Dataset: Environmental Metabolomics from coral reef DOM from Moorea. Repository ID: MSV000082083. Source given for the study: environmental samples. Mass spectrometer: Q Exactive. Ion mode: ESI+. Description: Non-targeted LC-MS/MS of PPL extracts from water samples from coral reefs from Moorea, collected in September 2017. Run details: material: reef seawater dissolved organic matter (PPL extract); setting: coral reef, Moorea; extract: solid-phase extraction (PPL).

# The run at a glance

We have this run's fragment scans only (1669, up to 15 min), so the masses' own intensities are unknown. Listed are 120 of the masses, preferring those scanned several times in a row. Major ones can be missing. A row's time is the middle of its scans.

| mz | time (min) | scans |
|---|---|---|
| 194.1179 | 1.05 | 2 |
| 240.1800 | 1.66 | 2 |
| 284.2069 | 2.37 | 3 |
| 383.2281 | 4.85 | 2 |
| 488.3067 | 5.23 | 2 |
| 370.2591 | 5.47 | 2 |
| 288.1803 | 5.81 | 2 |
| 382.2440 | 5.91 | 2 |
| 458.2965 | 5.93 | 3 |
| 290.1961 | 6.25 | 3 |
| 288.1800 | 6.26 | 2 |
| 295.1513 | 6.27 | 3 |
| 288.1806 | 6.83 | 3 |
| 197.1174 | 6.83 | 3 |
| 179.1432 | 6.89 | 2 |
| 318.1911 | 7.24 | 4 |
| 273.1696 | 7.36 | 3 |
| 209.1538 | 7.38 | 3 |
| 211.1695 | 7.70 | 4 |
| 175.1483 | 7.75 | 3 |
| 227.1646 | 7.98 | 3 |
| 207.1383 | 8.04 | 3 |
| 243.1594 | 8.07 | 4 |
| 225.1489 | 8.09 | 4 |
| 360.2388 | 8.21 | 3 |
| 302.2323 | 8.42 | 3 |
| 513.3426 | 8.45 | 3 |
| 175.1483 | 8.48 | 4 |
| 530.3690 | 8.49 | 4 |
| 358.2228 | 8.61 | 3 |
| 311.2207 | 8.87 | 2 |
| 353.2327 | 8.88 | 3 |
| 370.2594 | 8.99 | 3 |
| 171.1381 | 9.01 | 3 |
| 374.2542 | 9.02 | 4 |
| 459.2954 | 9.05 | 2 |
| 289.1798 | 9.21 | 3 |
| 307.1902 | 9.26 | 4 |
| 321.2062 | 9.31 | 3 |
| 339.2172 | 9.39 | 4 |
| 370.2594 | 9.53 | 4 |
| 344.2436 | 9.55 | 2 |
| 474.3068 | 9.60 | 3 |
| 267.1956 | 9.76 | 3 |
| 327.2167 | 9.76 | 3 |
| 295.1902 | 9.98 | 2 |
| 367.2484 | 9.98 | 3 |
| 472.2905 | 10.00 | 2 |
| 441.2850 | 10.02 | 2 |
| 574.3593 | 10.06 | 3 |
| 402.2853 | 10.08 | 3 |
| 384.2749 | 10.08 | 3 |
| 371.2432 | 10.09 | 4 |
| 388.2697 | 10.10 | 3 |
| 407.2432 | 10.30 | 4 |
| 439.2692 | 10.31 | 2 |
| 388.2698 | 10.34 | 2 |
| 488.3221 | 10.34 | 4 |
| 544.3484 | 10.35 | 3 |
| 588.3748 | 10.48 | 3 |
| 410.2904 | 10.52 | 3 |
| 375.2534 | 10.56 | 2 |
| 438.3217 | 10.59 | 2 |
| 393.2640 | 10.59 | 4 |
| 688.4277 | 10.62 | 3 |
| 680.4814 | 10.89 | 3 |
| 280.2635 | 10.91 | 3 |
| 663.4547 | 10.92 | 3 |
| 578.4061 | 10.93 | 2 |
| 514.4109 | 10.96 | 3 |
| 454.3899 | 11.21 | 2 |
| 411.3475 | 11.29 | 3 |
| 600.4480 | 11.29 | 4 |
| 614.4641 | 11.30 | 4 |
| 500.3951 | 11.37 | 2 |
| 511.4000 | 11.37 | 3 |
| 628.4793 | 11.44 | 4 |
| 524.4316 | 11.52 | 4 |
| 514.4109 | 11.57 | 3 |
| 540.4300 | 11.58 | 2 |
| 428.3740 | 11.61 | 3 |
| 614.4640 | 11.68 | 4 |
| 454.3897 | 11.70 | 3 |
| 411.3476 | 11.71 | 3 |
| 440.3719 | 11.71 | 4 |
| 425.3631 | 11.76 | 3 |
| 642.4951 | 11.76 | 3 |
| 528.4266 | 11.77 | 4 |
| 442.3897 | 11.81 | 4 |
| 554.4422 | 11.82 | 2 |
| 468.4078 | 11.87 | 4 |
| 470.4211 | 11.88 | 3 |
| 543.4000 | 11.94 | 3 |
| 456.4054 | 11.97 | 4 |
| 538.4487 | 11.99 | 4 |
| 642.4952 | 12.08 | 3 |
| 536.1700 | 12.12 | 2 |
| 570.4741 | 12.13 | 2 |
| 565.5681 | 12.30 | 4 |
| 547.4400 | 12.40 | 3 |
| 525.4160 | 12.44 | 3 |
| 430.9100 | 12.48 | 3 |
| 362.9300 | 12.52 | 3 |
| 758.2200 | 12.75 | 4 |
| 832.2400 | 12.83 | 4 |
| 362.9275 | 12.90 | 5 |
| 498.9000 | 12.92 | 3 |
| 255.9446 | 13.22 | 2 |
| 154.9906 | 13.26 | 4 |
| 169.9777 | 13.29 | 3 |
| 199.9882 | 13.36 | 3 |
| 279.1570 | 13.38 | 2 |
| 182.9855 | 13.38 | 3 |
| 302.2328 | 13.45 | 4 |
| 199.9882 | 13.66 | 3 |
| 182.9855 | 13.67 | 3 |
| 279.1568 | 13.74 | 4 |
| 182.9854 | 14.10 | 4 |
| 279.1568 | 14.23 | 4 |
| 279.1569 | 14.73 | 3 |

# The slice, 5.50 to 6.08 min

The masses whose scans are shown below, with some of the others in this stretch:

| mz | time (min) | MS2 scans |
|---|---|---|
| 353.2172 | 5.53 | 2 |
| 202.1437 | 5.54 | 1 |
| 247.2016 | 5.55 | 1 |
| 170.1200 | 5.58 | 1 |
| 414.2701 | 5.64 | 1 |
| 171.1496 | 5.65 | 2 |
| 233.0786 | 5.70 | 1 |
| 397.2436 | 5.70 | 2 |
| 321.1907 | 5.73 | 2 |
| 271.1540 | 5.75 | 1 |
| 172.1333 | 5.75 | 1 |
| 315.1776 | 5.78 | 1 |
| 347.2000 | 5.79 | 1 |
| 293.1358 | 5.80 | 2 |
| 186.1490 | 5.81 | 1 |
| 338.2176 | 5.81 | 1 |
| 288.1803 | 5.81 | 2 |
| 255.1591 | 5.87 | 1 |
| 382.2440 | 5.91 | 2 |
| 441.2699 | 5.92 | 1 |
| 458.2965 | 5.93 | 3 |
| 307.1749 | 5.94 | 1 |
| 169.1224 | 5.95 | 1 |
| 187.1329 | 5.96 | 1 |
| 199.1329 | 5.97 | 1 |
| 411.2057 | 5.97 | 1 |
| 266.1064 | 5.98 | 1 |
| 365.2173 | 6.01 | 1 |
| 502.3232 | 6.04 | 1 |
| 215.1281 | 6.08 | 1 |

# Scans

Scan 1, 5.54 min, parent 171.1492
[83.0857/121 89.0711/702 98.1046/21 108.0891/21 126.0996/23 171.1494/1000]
C9H19N2O+; most likely C9H18N2O as [M+H]+. No structure assigned. Confidence 0.92.
Structure candidates for C9H18N2O [M+H]+, most likely first:
2-amino-N-cyclohexylpropanamide, CC(N)C(=O)NC1CCCCC1, p=0.08
2-(methylamino)-N-(1-methylcyclopentyl)acetamide, CNCC(=O)NC1(C)CCCC1, p=0.04
1-Cyclohexyl-3-ethylurea, CCNC(=O)NC1CCCCC1, p=0.04
something else, p=0.84
Annotated peaks:
83.0857 C6H11+ (loss of C3H8N2O)
89.0711 C3H9N2O+ (loss of C6H10)
171.1494 C9H19N2O+ precursor

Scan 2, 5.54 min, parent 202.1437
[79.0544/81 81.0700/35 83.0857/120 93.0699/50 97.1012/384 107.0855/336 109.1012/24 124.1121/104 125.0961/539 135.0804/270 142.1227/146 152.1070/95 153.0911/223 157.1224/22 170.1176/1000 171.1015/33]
Composition C10H20NO3+; not identified further. Confidence 1.00. Class: Fatty Acyls.
Annotated peaks:
79.0544 C6H7+
83.0857 C6H11+ (loss of C4H9NO3)
93.0699 C7H9+
97.1012 C7H13+ (loss of C3H7NO3)
107.0855 C8H11+
124.1121 C8H14N+ (loss of C2H6O3)
125.0961 C8H13O+ (loss of C2H7NO2)
135.0804 C9H11O+
142.1227 C8H16NO+ (loss of C2H4O2)
152.1070 C9H14NO+
153.0911 C9H13O2+
170.1176 C9H16NO2+ (loss of CH4O)

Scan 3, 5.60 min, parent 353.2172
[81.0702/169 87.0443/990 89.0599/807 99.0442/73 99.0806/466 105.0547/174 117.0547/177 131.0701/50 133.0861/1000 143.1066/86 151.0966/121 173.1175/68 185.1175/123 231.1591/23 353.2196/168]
C16H33O8+; most likely C16H32O8 as [M+H]+. No structure assigned. Confidence 0.88.
Annotated peaks:
81.0702 C6H9+
87.0443 C4H7O2+
89.0599 C4H9O2+
99.0442 C5H7O2+
99.0806 C6H11O+
105.0547 C4H9O3+
117.0547 C5H9O3+
131.0701 C6H11O3+
133.0861 C6H13O3+
143.1066 C8H15O2+
173.1175 C9H17O3+ (loss of C7H16O5)
185.1175 C10H17O3+
353.2196 C16H33O8+ precursor

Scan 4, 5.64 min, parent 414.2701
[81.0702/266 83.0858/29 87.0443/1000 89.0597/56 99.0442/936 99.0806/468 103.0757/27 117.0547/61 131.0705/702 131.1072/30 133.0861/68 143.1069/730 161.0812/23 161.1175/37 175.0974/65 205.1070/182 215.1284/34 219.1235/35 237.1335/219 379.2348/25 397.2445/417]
Best ion formula, uncertain: C18H40NO9+. Confidence 0.77.
Annotated peaks:
81.0702 C6H9+
87.0443 C4H7O2+
89.0597 C4H9O2+
99.0442 C5H7O2+
99.0806 C6H11O+
117.0547 C5H9O3+
131.0705 C6H11O3+
133.0861 C6H13O3+
143.1069 C8H15O2+
175.0974 C8H15O4+
205.1070 C9H17O5+
237.1335 C10H21O6+ (loss of C8H19NO3)
397.2445 C18H37O9+ (loss of NH3)

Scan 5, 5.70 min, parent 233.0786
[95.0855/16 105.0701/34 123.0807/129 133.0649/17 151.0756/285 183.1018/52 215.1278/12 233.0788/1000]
C11H14NaO4+; most likely C11H14O4 as [M+Na]+. No structure assigned. Confidence 0.96.
Structure candidates for C11H14O4 [M+Na]+, most likely first:
COc1ccc(CCC(=O)O)cc1OC, p=0.16
something else, p=0.84
Annotated peaks:
95.0855 C7H11+ (loss of C4H3NaO4)
105.0701 C8H9+ (loss of C3H5NaO4)
123.0807 C8H11O+ (loss of C3H3NaO3)
133.0649 C9H9O+ (loss of C2H5NaO3)
151.0756 C9H11O2+ (loss of C2H3NaO2)
233.0788 C11H14NaO4+ precursor

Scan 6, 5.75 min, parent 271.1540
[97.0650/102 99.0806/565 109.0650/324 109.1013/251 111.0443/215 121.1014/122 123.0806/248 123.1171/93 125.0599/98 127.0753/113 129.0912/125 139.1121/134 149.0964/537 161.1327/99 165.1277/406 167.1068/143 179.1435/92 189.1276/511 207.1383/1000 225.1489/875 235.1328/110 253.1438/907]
Composition C14H23O5+; not identified further. Confidence 0.99.
Annotated peaks:
97.0650 C6H9O+ (loss of C8H14O4)
99.0806 C6H11O+ (loss of C8H12O4)
109.0650 C7H9O+ (loss of C7H14O4)
109.1013 C8H13+ (loss of C6H10O5)
111.0443 C6H7O2+ (loss of C8H16O3)
123.0806 C8H11O+ (loss of C6H12O4)
125.0599 C7H9O2+ (loss of C7H14O3)
127.0753 C7H11O2+ (loss of C7H12O3)
129.0912 C7H13O2+ (loss of C7H10O3)
139.1121 C9H15O+ (loss of C5H8O4)
149.0964 C10H13O+ (loss of C4H10O4)
161.1327 C12H17+ (loss of C2H6O5)
165.1277 C11H17O+ (loss of C3H6O4)
167.1068 C10H15O2+ (loss of C4H8O3)
179.1435 C12H19O+ (loss of C2H4O4)
189.1276 C13H17O+
207.1383 C13H19O2+ (loss of CH2O2 + H2O)
225.1489 C13H21O3+ (loss of CH2O2)
235.1328 C14H19O3+ (loss of 2 H2O)
253.1438 C14H21O4+ (loss of H2O)

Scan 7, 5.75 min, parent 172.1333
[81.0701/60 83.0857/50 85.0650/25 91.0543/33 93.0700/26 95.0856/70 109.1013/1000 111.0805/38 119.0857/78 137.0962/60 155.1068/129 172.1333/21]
C9H18NO2+; most likely C9H14O2 as [M+NH4]+. No structure assigned. Confidence 0.83.
Annotated peaks:
81.0701 C6H9+ (loss of C3H9NO2)
83.0857 C6H11+ (loss of C3H7NO2)
95.0856 C7H11+ (loss of C2H7NO2)
109.1013 C8H13+ (loss of CH5NO2)
119.0857 C9H11+ (loss of 2 H2O + NH3)
137.0962 C9H13O+ (loss of H2O + NH3)
155.1068 C9H15O2+ (loss of NH3)
172.1333 C9H18NO2+ precursor

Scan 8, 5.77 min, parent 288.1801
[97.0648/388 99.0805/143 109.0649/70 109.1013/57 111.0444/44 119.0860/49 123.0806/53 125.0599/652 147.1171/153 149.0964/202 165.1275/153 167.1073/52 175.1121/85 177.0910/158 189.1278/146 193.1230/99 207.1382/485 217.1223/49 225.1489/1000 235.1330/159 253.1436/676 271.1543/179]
C14H26NO5+; most likely C14H22O5 as [M+NH4]+. No structure assigned. Confidence 0.94.
Annotated peaks:
97.0648 C6H9O+ (loss of C8H17NO4)
99.0805 C6H11O+ (loss of C8H15NO4)
109.0649 C7H9O+ (loss of C7H17NO4)
109.1013 C8H13+ (loss of C6H13NO5)
111.0444 C6H7O2+ (loss of C8H19NO3)
119.0860 C9H11+
123.0806 C8H11O+ (loss of C6H15NO4)
125.0599 C7H9O2+ (loss of C7H17NO3)
147.1171 C11H15+
149.0964 C10H13O+
165.1275 C11H17O+ (loss of C3H9NO4)
167.1073 C10H15O2+ (loss of C4H11NO3)
175.1121 C12H15O+
177.0910 C11H13O2+
189.1278 C13H17O+
193.1230 C12H17O2+
207.1382 C13H19O2+
217.1223 C14H17O2+
225.1489 C13H21O3+ (loss of CH5NO2)
235.1330 C14H19O3+ (loss of 2 H2O + NH3)
253.1436 C14H21O4+ (loss of H2O + NH3)
271.1543 C14H23O5+ (loss of NH3)

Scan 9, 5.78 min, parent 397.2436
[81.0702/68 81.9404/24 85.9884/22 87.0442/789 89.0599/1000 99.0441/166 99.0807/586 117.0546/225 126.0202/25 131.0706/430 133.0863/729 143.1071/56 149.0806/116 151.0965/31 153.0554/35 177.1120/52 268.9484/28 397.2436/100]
Best ion formula, uncertain: C18H37O9+. Confidence 0.90.
Structure candidates, most likely first:
Nonaethylene glycol, OCCOCCOCCOCCOCCOCCOCCOCCOCCO as [M+H-H2O]+, p=0.29
C=COCCOCCOCCOCCOCCOCCOCCOCCO as [M+H]+, p=0.23
1,4,7,10,13,16,19,22,25-nonaoxacycloheptacosane, C1COCCOCCOCCOCCOCCOCCOCCOCCO1 as [M+H]+, p=0.11
CCOCCOCCOCCOCCOCCOCCOCCC(=O)OC as [M+H]+, p=0.06
something else, p=0.31
Annotated peaks:
81.0702 C6H9+
87.0442 C4H7O2+
89.0599 C4H9O2+
99.0441 C5H7O2+
99.0807 C6H11O+
117.0546 C5H9O3+
131.0706 C6H11O3+
133.0863 C6H13O3+
143.1071 C8H15O2+
149.0806 C6H13O4+
177.1120 C8H17O4+
397.2436 C18H37O9+ precursor

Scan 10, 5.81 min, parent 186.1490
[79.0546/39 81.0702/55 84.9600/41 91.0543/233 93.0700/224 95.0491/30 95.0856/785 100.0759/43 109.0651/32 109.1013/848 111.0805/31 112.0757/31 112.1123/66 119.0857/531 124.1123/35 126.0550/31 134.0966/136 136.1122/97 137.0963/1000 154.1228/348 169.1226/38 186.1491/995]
Composition C10H20NO2+; not identified further. Confidence 1.00.
Annotated peaks:
81.0702 C6H9+ (loss of C4H11NO2)
91.0543 C7H7+
93.0700 C7H9+
95.0856 C7H11+ (loss of C3H9NO2)
100.0759 C5H10NO+ (loss of C5H10O)
109.1013 C8H13+ (loss of C2H7NO2)
112.1123 C7H14N+ (loss of C3H6O2)
119.0857 C9H11+
134.0966 C9H12N+
136.1122 C9H14N+
137.0963 C9H13O+
154.1228 C9H16NO+ (loss of CH4O)
186.1491 C10H20NO2+ precursor

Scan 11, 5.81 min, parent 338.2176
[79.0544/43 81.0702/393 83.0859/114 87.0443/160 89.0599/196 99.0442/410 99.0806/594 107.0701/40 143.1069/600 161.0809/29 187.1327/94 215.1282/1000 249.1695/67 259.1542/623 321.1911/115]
C15H32NO7+; most likely C15H28O7 as [M+NH4]+. No structure assigned. Confidence 0.97.
Annotated peaks:
79.0544 C6H7+
81.0702 C6H9+
83.0859 C6H11+
87.0443 C4H7O2+
89.0599 C4H9O2+
99.0442 C5H7O2+
99.0806 C6H11O+
143.1069 C8H15O2+ (loss of C7H17NO5)
187.1327 C10H19O3+ (loss of C5H13NO4)
249.1695 C12H25O5+ (loss of C3H7NO2)
259.1542 C13H23O5+
321.1911 C15H29O7+ (loss of NH3)

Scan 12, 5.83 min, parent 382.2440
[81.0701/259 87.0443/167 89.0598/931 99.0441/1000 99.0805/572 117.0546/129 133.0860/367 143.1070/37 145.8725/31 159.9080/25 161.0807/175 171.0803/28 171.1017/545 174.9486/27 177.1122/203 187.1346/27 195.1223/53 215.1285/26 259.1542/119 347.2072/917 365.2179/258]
Best ion formula, uncertain: C17H36NO8+. This ion alone may not settle the call. Confidence 0.71.
Annotated peaks:
81.0701 C6H9+
87.0443 C4H7O2+
89.0598 C4H9O2+
99.0441 C5H7O2+
99.0805 C6H11O+
117.0546 C5H9O3+
133.0860 C6H13O3+
161.0807 C7H13O4+
171.1017 C9H15O3+
177.1122 C8H17O4+
195.1223 C8H19O5+ (loss of C9H17NO3)
347.2072 C17H31O7+ (loss of H2O + NH3)
365.2179 C17H33O8+ (loss of NH3)

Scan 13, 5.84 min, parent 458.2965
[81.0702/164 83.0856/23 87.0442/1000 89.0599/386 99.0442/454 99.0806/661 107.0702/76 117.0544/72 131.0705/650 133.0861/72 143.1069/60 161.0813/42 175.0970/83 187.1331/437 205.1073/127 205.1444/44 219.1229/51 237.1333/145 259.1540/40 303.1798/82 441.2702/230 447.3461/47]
Best ion formula, uncertain: C20H44NO10+. Confidence 0.81.
Annotated peaks:
81.0702 C6H9+
87.0442 C4H7O2+
89.0599 C4H9O2+
99.0442 C5H7O2+
99.0806 C6H11O+
107.0702 C4H11O3+
117.0544 C5H9O3+
131.0705 C6H11O3+
133.0861 C6H13O3+
143.1069 C8H15O2+
161.0813 C7H13O4+
175.0970 C8H15O4+
187.1331 C10H19O3+
205.1073 C9H17O5+
205.1444 C10H21O4+
219.1229 C10H19O5+
237.1333 C10H21O6+
441.2702 C20H41O10+ (loss of NH3)

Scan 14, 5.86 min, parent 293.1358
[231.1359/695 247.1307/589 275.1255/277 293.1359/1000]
Elutes with scan 8, and together they fit one molecule, C14H22O5, as [M+NH4]+ there and [M+Na]+ here. So this ion is probably C14H22NaO5+.
Annotated peaks:
231.1359 C13H20NaO2+ (loss of CH2O3)
247.1307 C13H20NaO3+ (loss of CH2O2)
275.1255 C14H20NaO4+ (loss of H2O)
293.1359 C14H22NaO5+ precursor

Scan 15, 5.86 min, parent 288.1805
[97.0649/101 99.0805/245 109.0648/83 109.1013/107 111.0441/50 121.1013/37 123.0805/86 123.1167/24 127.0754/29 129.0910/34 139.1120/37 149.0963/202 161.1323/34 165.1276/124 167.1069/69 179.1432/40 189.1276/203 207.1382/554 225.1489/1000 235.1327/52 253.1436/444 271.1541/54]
Composition C14H26NO5+; not identified further. Confidence 1.00.
Annotated peaks:
97.0649 C6H9O+ (loss of C8H17NO4)
99.0805 C6H11O+ (loss of C8H15NO4)
109.0648 C7H9O+ (loss of C7H17NO4)
109.1013 C8H13+ (loss of C6H13NO5)
111.0441 C6H7O2+ (loss of C8H19NO3)
123.0805 C8H11O+ (loss of C6H15NO4)
149.0963 C10H13O+
165.1276 C11H17O+ (loss of C3H9NO4)
167.1069 C10H15O2+ (loss of C4H11NO3)
179.1432 C12H19O+ (loss of C2H7NO4)
189.1276 C13H17O+
207.1382 C13H19O2+
225.1489 C13H21O3+ (loss of CH5NO2)
235.1327 C14H19O3+ (loss of 2 H2O + NH3)
253.1436 C14H21O4+ (loss of H2O + NH3)
271.1541 C14H23O5+ (loss of NH3)

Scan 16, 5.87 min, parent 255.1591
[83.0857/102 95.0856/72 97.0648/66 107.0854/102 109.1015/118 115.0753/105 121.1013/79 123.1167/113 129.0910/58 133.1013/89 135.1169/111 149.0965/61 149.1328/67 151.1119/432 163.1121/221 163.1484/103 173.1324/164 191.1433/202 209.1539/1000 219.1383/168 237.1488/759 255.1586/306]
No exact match. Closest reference: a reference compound, CC(C(=O)O)=C1CCC2(C)CCC(O)C(C)C2C1=O ([M+H]+ 267.1591), shifted by -12.0000 (-C). Ion C14H23O4+, neutral C14H22O4. Treat the relationship as a lead only.
Annotated peaks:
83.0857 C6H11+ (loss of C8H12O4)
95.0856 C7H11+ (loss of C7H12O4)
97.0648 C6H9O+ (loss of C8H14O3)
107.0854 C8H11+ (loss of C6H12O4)
109.1015 C8H13+ (loss of C6H10O4)
133.1013 C10H13+ (loss of C4H10O4)
149.0965 C10H13O+ (loss of C4H10O3)
149.1328 C11H17+ (loss of C3H6O4)
163.1121 C11H15O+ (loss of C3H8O3)
163.1484 C12H19+ (loss of C2H4O4)
173.1324 C13H17+
191.1433 C13H19O+ (loss of CH2O2 + H2O)
209.1539 C13H21O2+ (loss of CH2O2)
219.1383 C14H19O2+ (loss of 2 H2O)
237.1488 C14H21O3+ (loss of H2O)
255.1586 C14H23O4+ precursor

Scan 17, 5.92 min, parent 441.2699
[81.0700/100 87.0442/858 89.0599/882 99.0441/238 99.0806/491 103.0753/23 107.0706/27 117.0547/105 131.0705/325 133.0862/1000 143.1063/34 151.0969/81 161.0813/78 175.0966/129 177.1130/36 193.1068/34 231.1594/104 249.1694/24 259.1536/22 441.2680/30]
Composition C20H41O10+; not identified further. Confidence 1.00.
Structure candidates, most likely first:
decaethylene glycol, OCCOCCOCCOCCOCCOCCOCCOCCOCCOCCO as [M+H-H2O]+, p=0.20
CCOCCOCCOCCOCCOCCOCCOCCOCCC(=O)OC as [M+H]+, p=0.10
C=COCCOCCOCCOCCOCCOCCOCCOCCOCCO as [M+H]+ (in silico), p=0.07
1,4,7,10,13,16,19,22,25,28-decaoxacyclotriacontane, C1COCCOCCOCCOCCOCCOCCOCCOCCOCCO1 as [M+H]+, p=0.05
something else, p=0.58
Annotated peaks:
81.0700 C6H9+
87.0442 C4H7O2+
89.0599 C4H9O2+
99.0441 C5H7O2+
99.0806 C6H11O+
117.0547 C5H9O3+
131.0705 C6H11O3+
133.0862 C6H13O3+
161.0813 C7H13O4+
175.0966 C8H15O4+
231.1594 C12H23O4+
441.2680 C20H41O10+ precursor

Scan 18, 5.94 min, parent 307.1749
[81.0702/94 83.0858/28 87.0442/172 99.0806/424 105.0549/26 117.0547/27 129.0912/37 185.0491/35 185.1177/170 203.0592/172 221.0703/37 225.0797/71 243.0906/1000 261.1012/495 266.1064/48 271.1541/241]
Neutral losses: 2 H2O to 271.1541. Fragments with one fitting formula: 99.0806 C6H11O+, 87.0442 C4H7O2+, 81.0702 C6H9+.

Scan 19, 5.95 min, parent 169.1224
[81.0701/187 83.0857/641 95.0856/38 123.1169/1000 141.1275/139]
Composition C10H17O2+; not identified further. Confidence 1.00.
Annotated peaks:
81.0701 C6H9+ (loss of C4H8O2)
83.0857 C6H11+ (loss of C4H6O2)
141.1275 C9H17O+ (loss of CO)

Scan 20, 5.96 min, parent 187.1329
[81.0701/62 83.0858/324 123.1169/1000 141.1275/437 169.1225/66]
Composition C10H19O3+; not identified further. Confidence 0.99.
Annotated peaks:
81.0701 C6H9+ (loss of C4H10O3)
83.0858 C6H11+ (loss of C4H8O3)
141.1275 C9H17O+ (loss of CH2O2)
169.1225 C10H17O2+ (loss of H2O)

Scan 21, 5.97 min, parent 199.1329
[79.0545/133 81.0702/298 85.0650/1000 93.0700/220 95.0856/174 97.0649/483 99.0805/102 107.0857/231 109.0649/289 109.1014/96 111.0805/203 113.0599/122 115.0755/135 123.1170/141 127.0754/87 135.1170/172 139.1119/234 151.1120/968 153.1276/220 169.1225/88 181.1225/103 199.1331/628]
C11H19O3+; most likely C11H18O3 as [M+H]+. No structure assigned. Confidence 0.85.
Annotated peaks:
79.0545 C6H7+ (loss of C5H12O3)
81.0702 C6H9+ (loss of C5H10O3)
85.0650 C5H9O+ (loss of C6H10O2)
93.0700 C7H9+ (loss of C4H10O3)
95.0856 C7H11+ (loss of C4H8O3)
97.0649 C6H9O+ (loss of C5H10O2)
99.0805 C6H11O+ (loss of C5H8O2)
107.0857 C8H11+ (loss of C3H8O3)
109.0649 C7H9O+ (loss of C4H10O2)
109.1014 C8H13+ (loss of C3H6O3)
111.0805 C7H11O+ (loss of C4H8O2)
113.0599 C6H9O2+ (loss of C5H10O)
115.0755 C6H11O2+ (loss of C5H8O)
127.0754 C7H11O2+ (loss of C4H8O)
139.1119 C9H15O+ (loss of C2H4O2)
153.1276 C10H17O+ (loss of CH2O2)
169.1225 C10H17O2+ (loss of CH2O)
181.1225 C11H17O2+ (loss of H2O)
199.1331 C11H19O3+ precursor

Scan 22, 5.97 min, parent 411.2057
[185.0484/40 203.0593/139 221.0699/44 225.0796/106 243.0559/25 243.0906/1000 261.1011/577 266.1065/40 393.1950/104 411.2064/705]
Neutral losses: H2O to 393.1950.

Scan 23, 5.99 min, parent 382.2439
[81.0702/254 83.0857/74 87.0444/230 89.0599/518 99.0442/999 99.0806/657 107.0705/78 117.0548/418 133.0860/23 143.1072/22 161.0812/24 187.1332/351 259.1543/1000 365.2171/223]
C17H36NO8+; most likely C17H32O8 as [M+NH4]+. No structure assigned. Confidence 0.93.
Annotated peaks:
81.0702 C6H9+
83.0857 C6H11+
87.0444 C4H7O2+
89.0599 C4H9O2+
99.0442 C5H7O2+
99.0806 C6H11O+
107.0705 C4H11O3+
117.0548 C5H9O3+
187.1332 C10H19O3+ (loss of C7H17NO5)
365.2171 C17H33O8+ (loss of NH3)

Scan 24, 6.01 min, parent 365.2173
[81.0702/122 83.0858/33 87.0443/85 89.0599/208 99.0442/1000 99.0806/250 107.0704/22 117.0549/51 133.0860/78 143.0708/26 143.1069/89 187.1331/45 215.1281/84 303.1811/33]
Best ion formula, uncertain: C17H33O8+. Confidence 0.75.
Annotated peaks:
81.0702 C6H9+
87.0443 C4H7O2+
89.0599 C4H9O2+
99.0442 C5H7O2+
99.0806 C6H11O+
117.0549 C5H9O3+
133.0860 C6H13O3+
143.1069 C8H15O2+
187.1331 C10H19O3+ (loss of C7H14O5)
215.1281 C11H19O4+ (loss of C6H14O4)

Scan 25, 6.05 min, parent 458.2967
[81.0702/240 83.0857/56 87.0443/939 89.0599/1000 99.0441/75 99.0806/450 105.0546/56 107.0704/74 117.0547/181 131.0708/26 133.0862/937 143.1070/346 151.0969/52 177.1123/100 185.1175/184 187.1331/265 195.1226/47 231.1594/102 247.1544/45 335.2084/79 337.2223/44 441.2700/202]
C20H44NO10+; most likely C20H40O10 as [M+NH4]+. No structure assigned. This scan alone may not settle the call. Confidence 0.89.
Annotated peaks:
81.0702 C6H9+
83.0857 C6H11+
87.0443 C4H7O2+
89.0599 C4H9O2+
99.0441 C5H7O2+
99.0806 C6H11O+
105.0546 C4H9O3+
107.0704 C4H11O3+
117.0547 C5H9O3+
133.0862 C6H13O3+
143.1070 C8H15O2+
177.1123 C8H17O4+
185.1175 C10H17O3+
187.1331 C10H19O3+
195.1226 C8H19O5+
231.1594 C12H23O4+
247.1544 C12H23O5+
337.2223 C16H33O7+ (loss of C4H11NO3)
441.2700 C20H41O10+ (loss of NH3)

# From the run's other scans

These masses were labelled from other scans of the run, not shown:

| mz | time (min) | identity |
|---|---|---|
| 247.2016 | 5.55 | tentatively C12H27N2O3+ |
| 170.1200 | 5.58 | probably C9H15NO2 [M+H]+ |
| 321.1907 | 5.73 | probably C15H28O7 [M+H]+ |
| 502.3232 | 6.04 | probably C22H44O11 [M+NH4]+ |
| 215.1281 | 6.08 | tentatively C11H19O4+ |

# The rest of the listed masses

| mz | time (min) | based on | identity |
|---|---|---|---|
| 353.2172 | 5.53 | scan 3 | probably C16H32O8 [M+H]+ |
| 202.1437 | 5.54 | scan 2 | C10H20NO3+ |
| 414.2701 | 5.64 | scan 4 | tentatively C18H40NO9+ |
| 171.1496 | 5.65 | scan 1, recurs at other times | probably C9H18N2O [M+H]+ (perhaps background, or a peak's tail) |
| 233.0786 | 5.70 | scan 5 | probably C11H14O4 [M+Na]+ |
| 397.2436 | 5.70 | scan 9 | tentatively C18H37O9+ |
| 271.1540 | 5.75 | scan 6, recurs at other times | C14H23O5+ (perhaps background, or a peak's tail) |
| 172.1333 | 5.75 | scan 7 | probably C9H14O2 [M+NH4]+ |
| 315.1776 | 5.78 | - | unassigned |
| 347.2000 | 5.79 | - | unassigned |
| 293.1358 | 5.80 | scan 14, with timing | probably [M+Na]+ of the molecule that gives 288.1803 (C14H22O5) |
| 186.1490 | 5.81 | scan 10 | C10H20NO2+ |
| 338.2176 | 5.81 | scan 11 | probably C15H28O7 [M+NH4]+ |
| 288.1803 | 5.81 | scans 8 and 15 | probably C14H22O5 [M+NH4]+ |
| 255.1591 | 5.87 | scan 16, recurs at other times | probably C14H22O4 [M+H]+ (perhaps background, or a peak's tail) |
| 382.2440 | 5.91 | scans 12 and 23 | probably C17H32O8 [M+NH4]+ |
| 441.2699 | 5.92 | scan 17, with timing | probably [M+H]+ of the molecule that gives 458.2965 (C20H40O10) |
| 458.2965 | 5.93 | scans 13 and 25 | probably C20H40O10 [M+NH4]+ |
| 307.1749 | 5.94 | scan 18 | unassigned |
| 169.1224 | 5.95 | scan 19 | C10H17O2+ |
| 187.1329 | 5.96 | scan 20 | C10H19O3+ |
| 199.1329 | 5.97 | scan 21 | probably C11H18O3 [M+H]+ |
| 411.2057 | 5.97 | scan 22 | unassigned |
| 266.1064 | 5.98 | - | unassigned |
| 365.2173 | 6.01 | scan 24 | tentatively C17H33O8+ |

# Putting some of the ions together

- At 5.81 min, 2 masses probably come from one molecule, C14H22O5: 288.1803 [M+NH4]+ and 293.1358 [M+Na]+.
- At 5.93 min, 2 masses probably come from one molecule, C20H40O10: 458.2965 [M+NH4]+ and 441.2699 [M+H]+.